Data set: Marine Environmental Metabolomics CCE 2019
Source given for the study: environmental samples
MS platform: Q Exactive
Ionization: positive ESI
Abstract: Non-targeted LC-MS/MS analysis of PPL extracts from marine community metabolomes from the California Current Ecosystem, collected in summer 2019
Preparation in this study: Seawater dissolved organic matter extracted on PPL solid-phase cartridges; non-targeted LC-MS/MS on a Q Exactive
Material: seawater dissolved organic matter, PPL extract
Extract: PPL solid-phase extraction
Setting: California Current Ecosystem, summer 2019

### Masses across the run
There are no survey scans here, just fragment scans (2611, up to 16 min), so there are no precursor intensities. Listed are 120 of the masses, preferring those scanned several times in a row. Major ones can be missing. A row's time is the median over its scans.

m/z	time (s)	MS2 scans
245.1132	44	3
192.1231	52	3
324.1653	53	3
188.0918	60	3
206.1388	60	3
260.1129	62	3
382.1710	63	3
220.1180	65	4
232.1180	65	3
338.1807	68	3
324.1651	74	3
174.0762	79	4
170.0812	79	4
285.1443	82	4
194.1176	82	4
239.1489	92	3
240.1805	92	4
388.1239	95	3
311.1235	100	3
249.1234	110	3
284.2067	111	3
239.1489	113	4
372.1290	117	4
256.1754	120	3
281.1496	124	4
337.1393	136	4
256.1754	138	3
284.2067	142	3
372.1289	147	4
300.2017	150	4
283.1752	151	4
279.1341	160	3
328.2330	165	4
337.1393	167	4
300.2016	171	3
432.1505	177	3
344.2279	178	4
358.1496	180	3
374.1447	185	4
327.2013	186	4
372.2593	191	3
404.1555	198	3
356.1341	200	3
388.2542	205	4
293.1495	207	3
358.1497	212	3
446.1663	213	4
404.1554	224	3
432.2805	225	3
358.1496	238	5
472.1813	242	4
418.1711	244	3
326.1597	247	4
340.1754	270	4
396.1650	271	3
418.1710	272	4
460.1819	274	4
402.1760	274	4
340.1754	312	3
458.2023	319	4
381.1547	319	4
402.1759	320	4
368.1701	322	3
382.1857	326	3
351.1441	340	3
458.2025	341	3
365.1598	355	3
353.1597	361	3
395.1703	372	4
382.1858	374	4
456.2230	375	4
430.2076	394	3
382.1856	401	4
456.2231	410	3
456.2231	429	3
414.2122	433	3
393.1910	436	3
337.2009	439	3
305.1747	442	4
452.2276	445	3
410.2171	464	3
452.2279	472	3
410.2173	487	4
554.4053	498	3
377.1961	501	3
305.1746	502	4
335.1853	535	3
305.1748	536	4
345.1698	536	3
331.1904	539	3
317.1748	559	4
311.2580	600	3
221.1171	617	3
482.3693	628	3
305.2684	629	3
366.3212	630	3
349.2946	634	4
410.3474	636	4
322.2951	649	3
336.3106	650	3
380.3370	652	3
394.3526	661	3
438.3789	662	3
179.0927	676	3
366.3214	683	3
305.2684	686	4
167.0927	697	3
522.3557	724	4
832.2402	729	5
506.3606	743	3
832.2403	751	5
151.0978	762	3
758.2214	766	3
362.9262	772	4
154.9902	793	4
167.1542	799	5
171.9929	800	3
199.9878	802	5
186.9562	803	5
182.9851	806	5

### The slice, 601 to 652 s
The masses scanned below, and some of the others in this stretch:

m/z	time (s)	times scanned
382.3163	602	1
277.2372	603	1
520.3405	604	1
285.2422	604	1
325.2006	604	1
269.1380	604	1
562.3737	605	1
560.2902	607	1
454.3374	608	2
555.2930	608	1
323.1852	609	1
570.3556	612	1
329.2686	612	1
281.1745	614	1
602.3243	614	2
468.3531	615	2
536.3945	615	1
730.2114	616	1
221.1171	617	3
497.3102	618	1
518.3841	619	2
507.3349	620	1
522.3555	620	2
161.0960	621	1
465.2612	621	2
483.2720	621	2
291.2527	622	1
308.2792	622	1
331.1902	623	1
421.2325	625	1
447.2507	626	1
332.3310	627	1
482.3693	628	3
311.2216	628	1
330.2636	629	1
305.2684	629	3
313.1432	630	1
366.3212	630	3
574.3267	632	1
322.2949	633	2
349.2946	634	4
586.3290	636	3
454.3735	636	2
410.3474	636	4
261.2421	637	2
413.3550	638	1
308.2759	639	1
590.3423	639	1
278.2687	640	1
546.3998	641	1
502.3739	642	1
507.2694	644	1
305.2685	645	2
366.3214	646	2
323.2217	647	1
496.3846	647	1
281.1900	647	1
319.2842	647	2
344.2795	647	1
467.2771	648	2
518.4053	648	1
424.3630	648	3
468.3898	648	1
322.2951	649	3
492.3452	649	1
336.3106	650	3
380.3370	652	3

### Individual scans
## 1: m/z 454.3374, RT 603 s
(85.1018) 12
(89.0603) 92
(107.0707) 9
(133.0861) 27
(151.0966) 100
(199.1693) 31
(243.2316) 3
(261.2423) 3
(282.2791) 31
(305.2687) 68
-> Likely formula C22H44O8 ([M+NH4]+, ion C22H48NO8+).
Peak assignments: 85.1018 = C6H13+; 89.0603 = C4H9O2+; 107.0707 = C4H11O3+; 133.0861 = C6H13O3+; 151.0966 = C6H15O4+; 199.1693 = C12H23O2+

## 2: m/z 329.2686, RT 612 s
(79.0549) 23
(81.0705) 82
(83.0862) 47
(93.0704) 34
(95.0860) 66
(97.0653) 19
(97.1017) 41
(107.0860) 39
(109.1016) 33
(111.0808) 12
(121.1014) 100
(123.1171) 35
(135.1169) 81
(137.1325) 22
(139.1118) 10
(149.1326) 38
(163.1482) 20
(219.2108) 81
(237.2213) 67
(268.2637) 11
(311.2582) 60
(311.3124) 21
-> The ion is C19H37O4+. Class: Glycerolipids.
Peak assignments: 79.0549 = C6H7+; 81.0705 = C6H9+; 83.0862 = C6H11+; 93.0704 = C7H9+; 95.0860 = C7H11+; 97.0653 = C6H9O+; 97.1017 = C7H13+; 107.0860 = C8H11+; 109.1016 = C8H13+; 111.0808 = C7H11O+; 121.1014 = C9H13+; 123.1171 = C9H15+; 135.1169 = C10H15+; 137.1325 = C10H17+; 139.1118 = C9H15O+; 149.1326 = C11H17+; 163.1482 = C12H19+; 219.2108 = C16H27+; 237.2213 = C16H29O+; 311.2582 = C19H35O3+

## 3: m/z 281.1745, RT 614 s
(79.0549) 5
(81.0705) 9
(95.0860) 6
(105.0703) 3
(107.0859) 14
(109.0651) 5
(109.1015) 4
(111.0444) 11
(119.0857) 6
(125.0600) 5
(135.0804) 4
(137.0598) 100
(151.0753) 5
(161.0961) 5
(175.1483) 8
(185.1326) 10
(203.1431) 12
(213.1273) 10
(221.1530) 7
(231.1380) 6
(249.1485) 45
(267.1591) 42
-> Likely formula C16H24O4 ([M+H]+, ion C16H25O4+).
Peak assignments: 79.0549 = C6H7+; 81.0705 = C6H9+; 95.0860 = C7H11+; 107.0859 = C8H11+; 109.0651 = C7H9O+; 111.0444 = C6H7O2+; 119.0857 = C9H11+; 125.0600 = C7H9O2+; 137.0598 = C8H9O2+; 151.0753 = C9H11O2+; 161.0961 = C11H13O+; 175.1483 = C13H19+; 185.1326 = C14H17+; 203.1431 = C14H19O+; 213.1273 = C15H17O+; 231.1380 = C15H19O2+; 249.1485 = C15H21O3+; 267.1591 = C15H23O4+

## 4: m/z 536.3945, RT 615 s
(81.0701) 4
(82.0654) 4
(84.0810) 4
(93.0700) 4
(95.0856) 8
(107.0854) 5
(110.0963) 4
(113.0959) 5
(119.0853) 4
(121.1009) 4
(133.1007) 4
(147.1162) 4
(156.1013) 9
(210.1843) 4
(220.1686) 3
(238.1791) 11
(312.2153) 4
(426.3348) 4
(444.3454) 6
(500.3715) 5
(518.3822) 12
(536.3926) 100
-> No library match. Formula: undetermined. Fragments with one fitting formula: 107.0854 C8H11+, 95.0856 C7H11+, 93.0700 C7H9+, 84.0810 C5H10N+, 82.0654 C5H8N+, 81.0701 C6H9+.

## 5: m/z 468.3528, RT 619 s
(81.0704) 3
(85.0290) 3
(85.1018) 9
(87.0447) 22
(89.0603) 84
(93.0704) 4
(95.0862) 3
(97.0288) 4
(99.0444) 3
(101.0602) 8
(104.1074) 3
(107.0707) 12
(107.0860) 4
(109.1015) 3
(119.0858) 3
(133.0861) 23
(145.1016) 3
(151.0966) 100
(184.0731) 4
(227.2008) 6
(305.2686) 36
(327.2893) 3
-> Likely formula C23H46O8 ([M+NH4]+, ion C23H50NO8+).
Peak assignments: 85.1018 = C6H13+; 87.0447 = C4H7O2+; 89.0603 = C4H9O2+; 93.0704 = C7H9+; 97.0288 = C5H5O2+; 101.0602 = C5H9O2+; 107.0707 = C4H11O3+; 133.0861 = C6H13O3+; 151.0966 = C6H15O4+; 227.2008 = C14H27O2+

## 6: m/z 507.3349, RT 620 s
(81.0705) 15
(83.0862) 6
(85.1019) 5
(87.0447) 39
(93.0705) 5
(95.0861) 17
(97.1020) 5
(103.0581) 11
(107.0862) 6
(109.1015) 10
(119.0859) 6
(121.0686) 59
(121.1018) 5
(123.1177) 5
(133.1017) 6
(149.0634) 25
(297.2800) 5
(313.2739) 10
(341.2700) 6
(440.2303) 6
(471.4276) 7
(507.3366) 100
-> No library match. Candidate ion formulas, none certain: C26H51O7S+, score 0.28. Fragments with one fitting formula: 133.1017 C10H13+, 123.1177 C9H15+, 121.1018 C9H13+, 119.0859 C9H11+, 109.1015 C8H13+, 107.0862 C8H11+, 95.0861 C7H11+, 93.0705 C7H9+, 87.0447 C4H7O2+, 85.1019 C6H13+, 83.0862 C6H11+, 81.0705 C6H9+.

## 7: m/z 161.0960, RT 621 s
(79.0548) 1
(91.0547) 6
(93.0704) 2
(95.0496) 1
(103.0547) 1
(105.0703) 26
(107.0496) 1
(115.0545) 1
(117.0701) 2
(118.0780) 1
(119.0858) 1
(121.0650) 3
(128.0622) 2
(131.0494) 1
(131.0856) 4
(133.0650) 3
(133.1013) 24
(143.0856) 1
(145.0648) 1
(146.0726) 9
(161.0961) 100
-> The ion is C11H13O+.
Peak assignments: 79.0548 = C6H7+; 91.0547 = C7H7+; 93.0704 = C7H9+; 105.0703 = C8H9+; 115.0545 = C9H7+; 117.0701 = C9H9+; 121.0650 = C8H9O+; 131.0856 = C10H11+; 133.0650 = C9H9O+; 133.1013 = C10H13+; 143.0856 = C11H11+; 145.0648 = C10H9O+; 146.0726 = C10H10O+•; 161.0961 = C11H13O+ precursor
Ranked candidates: 2,8-dimethyl-3,4-dihydro-2H-chromen-4-ol, Cc1cccc2c1OC(C)CC2O as [M+H-H2O]+ 0.04; 2,6-dimethyl-2H-chromene, Cc1ccc2c(c1)C=CC(C)O2 as [M+H]+ 0.03; 2,7-dimethyl-2H-chromene, Cc1ccc2c(c1)OC(C)C=C2 as [M+H]+ 0.03; Cc1ccc2c(c1)C(O)C(C)CO2 as [M+H-H2O]+ (in silico) 0.03; other 0.87

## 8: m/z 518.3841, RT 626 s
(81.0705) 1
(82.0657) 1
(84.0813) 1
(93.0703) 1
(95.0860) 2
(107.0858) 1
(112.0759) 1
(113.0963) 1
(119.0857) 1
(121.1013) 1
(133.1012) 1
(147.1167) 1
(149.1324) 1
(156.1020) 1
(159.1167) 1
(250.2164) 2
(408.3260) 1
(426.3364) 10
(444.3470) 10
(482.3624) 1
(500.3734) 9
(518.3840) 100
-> The ion is C31H52NO5+.
Peak assignments: 81.0705 = C6H9+; 82.0657 = C5H8N+; 84.0813 = C5H10N+; 93.0703 = C7H9+; 95.0860 = C7H11+; 107.0858 = C8H11+; 112.0759 = C6H10NO+; 113.0963 = C7H13O+; 119.0857 = C9H11+; 121.1013 = C9H13+; 133.1012 = C10H13+; 147.1167 = C11H15+; 149.1324 = C11H17+; 156.1020 = C8H14NO2+; 159.1167 = C12H15+; 408.3260 = C25H44O4+•; 518.3840 = C31H52NO5+ precursor

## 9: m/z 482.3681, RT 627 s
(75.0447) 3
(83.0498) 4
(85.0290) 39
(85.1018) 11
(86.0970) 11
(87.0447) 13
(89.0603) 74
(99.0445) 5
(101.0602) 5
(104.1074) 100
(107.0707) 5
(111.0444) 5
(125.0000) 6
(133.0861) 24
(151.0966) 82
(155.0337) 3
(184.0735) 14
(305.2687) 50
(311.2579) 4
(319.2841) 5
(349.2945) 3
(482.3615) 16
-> The ion is C24H52NO8+.
Peak assignments: 83.0498 = C5H7O+; 85.0290 = C4H5O2+; 85.1018 = C6H13+; 87.0447 = C4H7O2+; 89.0603 = C4H9O2+; 99.0445 = C5H7O2+; 101.0602 = C5H9O2+; 107.0707 = C4H11O3+; 111.0444 = C6H7O2+; 133.0861 = C6H13O3+; 151.0966 = C6H15O4+; 305.2687 = C17H37O4+

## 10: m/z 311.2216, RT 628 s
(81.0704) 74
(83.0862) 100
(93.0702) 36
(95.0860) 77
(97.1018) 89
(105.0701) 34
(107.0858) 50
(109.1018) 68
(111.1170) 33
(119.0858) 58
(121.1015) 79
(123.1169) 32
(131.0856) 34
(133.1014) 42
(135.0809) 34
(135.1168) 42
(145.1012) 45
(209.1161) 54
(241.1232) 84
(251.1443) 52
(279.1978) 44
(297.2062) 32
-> The ion is C18H31O4+.
Peak assignments: 81.0704 = C6H9+; 83.0862 = C6H11+; 93.0702 = C7H9+; 95.0860 = C7H11+; 97.1018 = C7H13+; 105.0701 = C8H9+; 107.0858 = C8H11+; 109.1018 = C8H13+; 111.1170 = C8H15+; 119.0858 = C9H11+; 121.1015 = C9H13+; 123.1169 = C9H15+; 131.0856 = C10H11+; 133.1014 = C10H13+; 135.0809 = C9H11O+; 135.1168 = C10H15+; 145.1012 = C11H13+; 297.2062 = C17H29O4+

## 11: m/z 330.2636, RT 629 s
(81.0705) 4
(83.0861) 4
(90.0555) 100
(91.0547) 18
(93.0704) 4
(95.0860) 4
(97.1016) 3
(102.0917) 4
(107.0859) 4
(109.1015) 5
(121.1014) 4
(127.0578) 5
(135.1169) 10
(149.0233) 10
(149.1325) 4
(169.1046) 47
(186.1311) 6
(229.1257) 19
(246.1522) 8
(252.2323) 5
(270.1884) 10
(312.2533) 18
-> Likely formula C18H35NO4 ([M+H]+, ion C18H36NO4+). Class: Carboxylic acids and derivatives.
Peak assignments: 90.0555 = C3H8NO2+; 91.0547 = C7H7+; 109.1015 = C8H13+; 121.1014 = C9H13+; 135.1169 = C10H15+; 149.1325 = C11H17+; 252.2323 = C16H30NO+

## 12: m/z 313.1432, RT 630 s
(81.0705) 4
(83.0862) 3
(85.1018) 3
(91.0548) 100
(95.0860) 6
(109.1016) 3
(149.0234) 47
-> Benzyl butyl phthalate, CCCCOC(=O)c1ccccc1C(=O)OCc1ccccc1 or a close isomer (C19H20O4, [M+H]+). Class: Benzene and substituted derivatives.
Peak assignments: 91.0548 = C7H7+; 95.0860 = C7H11+; 149.0234 = C8H5O3+

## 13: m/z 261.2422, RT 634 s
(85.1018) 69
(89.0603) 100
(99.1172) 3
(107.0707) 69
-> Likely 2-(2-undecoxyethoxy)ethanol, CCCCCCCCCCCOCCOCCO or a close isomer (C15H32O3, [M+H]+).
Peak assignments: 85.1018 = C6H13+; 107.0707 = C4H11O3+

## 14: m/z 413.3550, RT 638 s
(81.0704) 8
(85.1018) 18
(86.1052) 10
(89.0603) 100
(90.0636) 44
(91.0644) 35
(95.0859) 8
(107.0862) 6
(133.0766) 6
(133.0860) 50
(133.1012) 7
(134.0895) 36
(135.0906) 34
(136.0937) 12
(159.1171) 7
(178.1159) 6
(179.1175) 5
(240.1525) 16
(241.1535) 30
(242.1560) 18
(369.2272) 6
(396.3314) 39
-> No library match. Formula: undetermined. Fragments with one fitting formula: 159.1171 C12H15+, 133.1012 C10H13+, 133.0860 C6H13O3+, 133.0766 C8H9N2+, 107.0862 C8H11+, 95.0859 C7H11+, 89.0603 C4H9O2+, 85.1018 C6H13+, 81.0704 C6H9+.

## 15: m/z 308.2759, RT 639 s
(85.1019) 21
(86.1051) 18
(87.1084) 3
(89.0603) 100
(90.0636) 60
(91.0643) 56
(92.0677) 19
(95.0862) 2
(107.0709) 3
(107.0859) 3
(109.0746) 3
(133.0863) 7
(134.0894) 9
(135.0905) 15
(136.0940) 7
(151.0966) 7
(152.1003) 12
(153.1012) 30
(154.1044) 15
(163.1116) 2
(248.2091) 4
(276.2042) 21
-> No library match. Formula: undetermined. Fragments with one fitting formula: 89.0603 C4H9O2+, 85.1019 C6H13+.

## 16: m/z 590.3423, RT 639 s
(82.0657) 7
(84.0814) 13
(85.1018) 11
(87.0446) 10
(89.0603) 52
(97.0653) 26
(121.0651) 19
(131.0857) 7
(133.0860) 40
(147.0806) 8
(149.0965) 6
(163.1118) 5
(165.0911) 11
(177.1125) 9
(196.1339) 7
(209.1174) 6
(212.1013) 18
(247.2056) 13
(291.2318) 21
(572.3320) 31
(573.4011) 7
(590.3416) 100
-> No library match. Formula: undetermined. Fragments with one fitting formula: 163.1118 C11H15O+, 149.0965 C10H13O+, 147.0806 C10H11O+, 133.0860 C6H13O3+, 131.0857 C10H11+, 121.0651 C8H9O+, 97.0653 C6H9O+, 89.0603 C4H9O2+, 87.0446 C4H7O2+, 85.1018 C6H13+, 84.0814 C5H10N+, 82.0657 C5H8N+.

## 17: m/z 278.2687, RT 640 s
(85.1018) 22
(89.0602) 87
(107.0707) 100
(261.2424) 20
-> Elutes with scan 13, and together they fit one molecule, C15H32O3, as [M+H]+ there and [M+NH4]+ here. That would make the ion C15H36NO3+.
Peak assignments: 85.1018 = C6H13+; 107.0707 = C4H11O3+; 261.2424 = C15H33O3+
Ranked candidates for C15H32O3 [M+NH4]+: 2-(2-undecoxyethoxy)ethanol, CCCCCCCCCCCOCCOCCO 0.40; 2-[2-(9-methyldecoxy)ethoxy]ethanol, CC(C)CCCCCCCCOCCOCCO 0.05; other 0.55

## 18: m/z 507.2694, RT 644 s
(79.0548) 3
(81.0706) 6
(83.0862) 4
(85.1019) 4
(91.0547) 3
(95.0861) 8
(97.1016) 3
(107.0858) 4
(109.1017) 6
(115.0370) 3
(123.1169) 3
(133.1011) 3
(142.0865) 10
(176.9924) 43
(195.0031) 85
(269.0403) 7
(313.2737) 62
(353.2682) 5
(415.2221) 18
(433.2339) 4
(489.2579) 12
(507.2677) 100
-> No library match. Formula: undetermined. Fragments with one fitting formula: 142.0865 C7H12NO2+, 109.1017 C8H13+, 95.0861 C7H11+, 85.1019 C6H13+, 83.0862 C6H11+, 81.0706 C6H9+.

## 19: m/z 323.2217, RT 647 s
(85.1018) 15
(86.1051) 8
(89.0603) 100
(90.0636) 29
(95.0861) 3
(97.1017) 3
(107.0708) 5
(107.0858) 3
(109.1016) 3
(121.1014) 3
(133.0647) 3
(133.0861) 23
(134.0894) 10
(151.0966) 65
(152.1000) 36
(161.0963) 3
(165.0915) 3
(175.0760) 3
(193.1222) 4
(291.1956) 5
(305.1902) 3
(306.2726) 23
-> Tentative composition C19H31O4+.
Peak assignments: 85.1018 = C6H13+; 107.0708 = C4H11O3+; 151.0966 = C6H15O4+; 193.1222 = C12H17O2+; 291.1956 = C18H27O3+

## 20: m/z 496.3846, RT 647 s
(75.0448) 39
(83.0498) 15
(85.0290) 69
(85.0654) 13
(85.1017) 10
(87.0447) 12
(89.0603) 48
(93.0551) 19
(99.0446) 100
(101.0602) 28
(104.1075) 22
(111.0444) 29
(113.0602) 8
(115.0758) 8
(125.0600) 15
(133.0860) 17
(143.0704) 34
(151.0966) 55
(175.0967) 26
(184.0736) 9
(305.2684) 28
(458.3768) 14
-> Tentative composition C25H54NO8+. A better scan would help confirm this.
Peak assignments: 75.0448 = C3H7O2+; 83.0498 = C5H7O+; 85.0290 = C4H5O2+; 85.0654 = C5H9O+; 85.1017 = C6H13+; 87.0447 = C4H7O2+; 89.0603 = C4H9O2+; 93.0551 = C3H9O3+; 99.0446 = C5H7O2+; 101.0602 = C5H9O2+; 111.0444 = C6H7O2+; 113.0602 = C6H9O2+; 115.0758 = C6H11O2+; 125.0600 = C7H9O2+; 133.0860 = C6H13O3+; 143.0704 = C7H11O3+; 151.0966 = C6H15O4+; 175.0967 = C8H15O4+

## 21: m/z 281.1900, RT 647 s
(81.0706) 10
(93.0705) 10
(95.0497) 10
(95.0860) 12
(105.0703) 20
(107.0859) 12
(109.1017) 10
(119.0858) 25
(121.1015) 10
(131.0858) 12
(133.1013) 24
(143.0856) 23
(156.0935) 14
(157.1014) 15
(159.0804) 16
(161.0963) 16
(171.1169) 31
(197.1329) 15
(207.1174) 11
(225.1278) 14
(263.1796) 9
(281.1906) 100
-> The ion is C20H25O+.
Peak assignments: 81.0706 = C6H9+; 93.0705 = C7H9+; 95.0497 = C6H7O+; 95.0860 = C7H11+; 105.0703 = C8H9+; 107.0859 = C8H11+; 109.1017 = C8H13+; 119.0858 = C9H11+; 121.1015 = C9H13+; 131.0858 = C10H11+; 133.1013 = C10H13+; 143.0856 = C11H11+; 156.0935 = C12H12+•; 157.1014 = C12H13+; 159.0804 = C11H11O+; 161.0963 = C11H13O+; 171.1169 = C13H15+; 197.1329 = C15H17+; 207.1174 = C16H15+; 225.1278 = C16H17O+; 263.1796 = C20H23+; 281.1906 = C20H25O+ precursor

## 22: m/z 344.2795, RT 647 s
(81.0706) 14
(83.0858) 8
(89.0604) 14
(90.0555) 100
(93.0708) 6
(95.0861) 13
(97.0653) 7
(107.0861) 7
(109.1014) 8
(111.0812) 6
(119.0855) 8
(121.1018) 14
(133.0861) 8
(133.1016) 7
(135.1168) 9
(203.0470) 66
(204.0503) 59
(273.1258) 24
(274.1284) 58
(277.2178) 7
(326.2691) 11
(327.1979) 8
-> Tentative composition C19H38NO4+. Some main peaks are unassigned, so the spectrum may be mixed.

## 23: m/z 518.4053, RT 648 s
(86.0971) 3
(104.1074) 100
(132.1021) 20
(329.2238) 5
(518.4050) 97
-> [M+H]+ of C28H55NO7; a weak lead is LDGCC 18:0, CCCCCCCCCCCCCCCCCC(=O)OCC(O)COC(OCC[N+](C)(C)C)C(=O)[O-] or something close to it.
Peak assignments: 104.1074 = C5H14NO+; 132.1021 = C6H14NO2+; 518.4050 = C28H56NO7+ precursor

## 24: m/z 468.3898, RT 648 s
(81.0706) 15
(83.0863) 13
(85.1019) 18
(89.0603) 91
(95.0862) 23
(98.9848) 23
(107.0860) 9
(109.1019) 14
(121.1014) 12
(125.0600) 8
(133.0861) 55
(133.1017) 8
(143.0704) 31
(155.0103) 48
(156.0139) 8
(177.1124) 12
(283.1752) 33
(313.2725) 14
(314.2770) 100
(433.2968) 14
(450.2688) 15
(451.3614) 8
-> Likely formula C24H50O7 ([M+NH4]+, ion C24H54NO7+). Class: Organooxygen compounds.
Peak assignments: 81.0706 = C6H9+; 83.0863 = C6H11+; 85.1019 = C6H13+; 95.0862 = C7H11+; 107.0860 = C8H11+; 109.1019 = C8H13+; 121.1014 = C9H13+; 125.0600 = C7H9O2+; 133.1017 = C10H13+; 143.0704 = C7H11O3+; 283.1752 = C12H27O7+
Ranked candidates for C24H50O7 [M+NH4]+: Hexaethylene glycol monododecyl ether, CCCCCCCCCCCCOCCOCCOCCOCCOCCOCCO 0.46; other 0.54

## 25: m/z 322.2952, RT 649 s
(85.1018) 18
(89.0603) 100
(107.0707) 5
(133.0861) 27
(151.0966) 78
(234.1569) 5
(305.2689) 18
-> [M+NH4]+ of C17H36O4; a weak lead is 2-[2-(2-undecoxyethoxy)ethoxy]ethanol, CCCCCCCCCCCOCCOCCOCCO or something close to it. Class: Organooxygen compounds.
Peak assignments: 85.1018 = C6H13+; 107.0707 = C4H11O3+; 151.0966 = C6H15O4+; 305.2689 = C17H37O4+

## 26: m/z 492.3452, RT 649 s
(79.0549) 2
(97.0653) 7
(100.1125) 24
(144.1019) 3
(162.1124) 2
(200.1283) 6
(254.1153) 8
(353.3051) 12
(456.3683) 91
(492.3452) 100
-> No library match. Formula: undetermined. Fragments with one fitting formula: 100.1125 C6H14N+, 97.0653 C6H9O+.

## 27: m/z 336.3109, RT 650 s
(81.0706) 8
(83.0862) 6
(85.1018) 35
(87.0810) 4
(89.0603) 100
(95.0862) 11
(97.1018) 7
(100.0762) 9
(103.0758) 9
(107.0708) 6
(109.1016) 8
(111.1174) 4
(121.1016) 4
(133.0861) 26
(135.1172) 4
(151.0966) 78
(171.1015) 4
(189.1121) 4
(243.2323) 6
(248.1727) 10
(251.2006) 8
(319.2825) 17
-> Likely Triethylene Glycol Monododecyl Ether, CCCCCCCCCCCCOCCOCCOCCO or a close isomer (C18H38O4, [M+NH4]+).
Peak assignments: 81.0706 = C6H9+; 83.0862 = C6H11+; 85.1018 = C6H13+; 87.0810 = C5H11O+; 95.0862 = C7H11+; 97.1018 = C7H13+; 103.0758 = C5H11O2+; 107.0708 = C4H11O3+; 109.1016 = C8H13+; 151.0966 = C6H15O4+; 243.2323 = C15H31O2+

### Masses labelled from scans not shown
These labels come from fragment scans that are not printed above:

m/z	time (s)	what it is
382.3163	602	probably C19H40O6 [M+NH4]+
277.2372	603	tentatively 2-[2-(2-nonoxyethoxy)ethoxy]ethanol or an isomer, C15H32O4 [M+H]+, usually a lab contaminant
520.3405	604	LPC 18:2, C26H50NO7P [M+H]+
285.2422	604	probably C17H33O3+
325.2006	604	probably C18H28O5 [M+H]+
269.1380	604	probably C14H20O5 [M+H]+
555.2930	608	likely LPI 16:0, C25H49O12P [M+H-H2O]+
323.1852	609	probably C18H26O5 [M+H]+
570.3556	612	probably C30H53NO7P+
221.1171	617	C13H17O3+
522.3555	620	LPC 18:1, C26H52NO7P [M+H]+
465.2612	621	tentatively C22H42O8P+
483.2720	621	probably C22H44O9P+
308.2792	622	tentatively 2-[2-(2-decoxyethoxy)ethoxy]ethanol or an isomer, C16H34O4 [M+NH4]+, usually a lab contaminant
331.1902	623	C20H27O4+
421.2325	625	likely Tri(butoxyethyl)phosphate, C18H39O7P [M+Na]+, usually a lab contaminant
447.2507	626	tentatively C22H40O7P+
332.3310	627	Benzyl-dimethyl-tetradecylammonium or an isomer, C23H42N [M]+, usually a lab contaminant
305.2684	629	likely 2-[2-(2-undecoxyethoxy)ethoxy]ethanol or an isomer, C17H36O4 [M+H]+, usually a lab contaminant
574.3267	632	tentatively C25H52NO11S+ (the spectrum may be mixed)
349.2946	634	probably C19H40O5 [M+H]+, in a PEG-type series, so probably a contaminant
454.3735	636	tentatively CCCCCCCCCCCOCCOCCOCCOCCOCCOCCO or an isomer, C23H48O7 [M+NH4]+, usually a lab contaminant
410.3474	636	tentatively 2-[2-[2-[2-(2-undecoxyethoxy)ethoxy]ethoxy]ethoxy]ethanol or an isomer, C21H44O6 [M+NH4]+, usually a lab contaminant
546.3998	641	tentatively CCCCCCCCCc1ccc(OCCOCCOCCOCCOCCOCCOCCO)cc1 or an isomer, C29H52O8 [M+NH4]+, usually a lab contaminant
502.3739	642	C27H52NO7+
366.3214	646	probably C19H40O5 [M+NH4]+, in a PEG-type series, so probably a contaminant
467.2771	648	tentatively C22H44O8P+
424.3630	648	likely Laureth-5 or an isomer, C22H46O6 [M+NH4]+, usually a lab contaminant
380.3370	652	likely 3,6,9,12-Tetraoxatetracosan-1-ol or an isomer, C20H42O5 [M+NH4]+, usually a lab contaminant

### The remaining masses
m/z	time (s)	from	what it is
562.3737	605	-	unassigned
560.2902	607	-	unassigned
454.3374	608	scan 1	probably C22H44O8 [M+NH4]+
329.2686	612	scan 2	C19H37O4+
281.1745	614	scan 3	probably C16H24O4 [M+H]+
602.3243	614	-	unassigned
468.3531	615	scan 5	probably C23H46O8 [M+NH4]+
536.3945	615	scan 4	unassigned
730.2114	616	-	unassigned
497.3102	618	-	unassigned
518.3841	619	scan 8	C31H52NO5+
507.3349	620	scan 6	unassigned
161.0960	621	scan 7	C11H13O+
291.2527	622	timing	probably [M+H]+ of the molecule that gives 308.2792 (tentatively 2-[2-(2-decoxyethoxy)ethoxy]ethanol or an isomer), usually a lab contaminant
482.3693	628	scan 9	C24H52NO8+
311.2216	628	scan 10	C18H31O4+
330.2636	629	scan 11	probably C18H35NO4 [M+H]+
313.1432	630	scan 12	Benzyl butyl phthalate or an isomer, C19H20O4 [M+H]+, usually a lab contaminant
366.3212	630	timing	probably [M+NH4]+ of the molecule that gives 349.2946 (C19H40O5), in a PEG-type series, so probably a contaminant
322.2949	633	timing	probably [M+NH4]+ of the molecule that gives 305.2684 (likely 2-[2-(2-undecoxyethoxy)ethoxy]ethanol or an isomer), usually a lab contaminant
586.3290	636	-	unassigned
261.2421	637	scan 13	likely 2-(2-undecoxyethoxy)ethanol or an isomer, C15H32O3 [M+H]+, usually a lab contaminant
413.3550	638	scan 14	unassigned
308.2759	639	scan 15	unassigned
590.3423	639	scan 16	unassigned
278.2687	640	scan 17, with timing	probably [M+NH4]+ of the molecule that gives 261.2421 (likely 2-(2-undecoxyethoxy)ethanol or an isomer), usually a lab contaminant
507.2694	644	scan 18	unassigned
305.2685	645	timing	probably [M+H]+ of the molecule that gives 322.2951 (tentatively 2-[2-(2-undecoxyethoxy)ethoxy]ethanol or an isomer), usually a lab contaminant
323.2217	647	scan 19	tentatively C19H31O4+
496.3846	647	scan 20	tentatively C25H54NO8+
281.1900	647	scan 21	C20H25O+
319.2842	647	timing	probably [M+H]+ of the molecule that gives 336.3106 (likely Triethylene Glycol Monododecyl Ether or an isomer), usually a lab contaminant
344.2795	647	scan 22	tentatively C19H38NO4+ (the spectrum may be mixed)
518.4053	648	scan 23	tentatively LDGCC 18:0 or an isomer, C28H55NO7 [M+H]+
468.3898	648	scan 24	probably C24H50O7 [M+NH4]+, in a PEG-type series, so probably a contaminant
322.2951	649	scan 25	tentatively 2-[2-(2-undecoxyethoxy)ethoxy]ethanol or an isomer, C17H36O4 [M+NH4]+, usually a lab contaminant
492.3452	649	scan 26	unassigned
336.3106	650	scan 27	likely Triethylene Glycol Monododecyl Ether or an isomer, C18H38O4 [M+NH4]+, usually a lab contaminant

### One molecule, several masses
- At 622 s, 2 masses probably come from one molecule, tentatively 2-[2-(2-decoxyethoxy)ethoxy]ethanol or an isomer (C16H34O4), usually a lab contaminant: 308.2792 [M+NH4]+ and 291.2527 [M+H]+.
- At 629 s, 2 masses probably come from one molecule, likely 2-[2-(2-undecoxyethoxy)ethoxy]ethanol or an isomer (C17H36O4), usually a lab contaminant: 305.2684 [M+H]+ and 322.2949 [M+NH4]+.
- At 634 s, 2 masses probably come from one molecule, C19H40O5, in a PEG-type series, so probably a contaminant: 349.2946 [M+H]+ and 366.3212 [M+NH4]+.
- At 637 s, 2 masses probably come from one molecule, likely 2-(2-undecoxyethoxy)ethanol or an isomer (C15H32O3), usually a lab contaminant: 261.2421 [M+H]+ and 278.2687 [M+NH4]+.
- At 649 s, 2 masses probably come from one molecule, tentatively 2-[2-(2-undecoxyethoxy)ethoxy]ethanol or an isomer (C17H36O4), usually a lab contaminant: 322.2951 [M+NH4]+ and 305.2685 [M+H]+.
- At 650 s, 2 masses probably come from one molecule, likely Triethylene Glycol Monododecyl Ether or an isomer (C18H38O4), usually a lab contaminant: 336.3106 [M+NH4]+ and 319.2842 [M+H]+.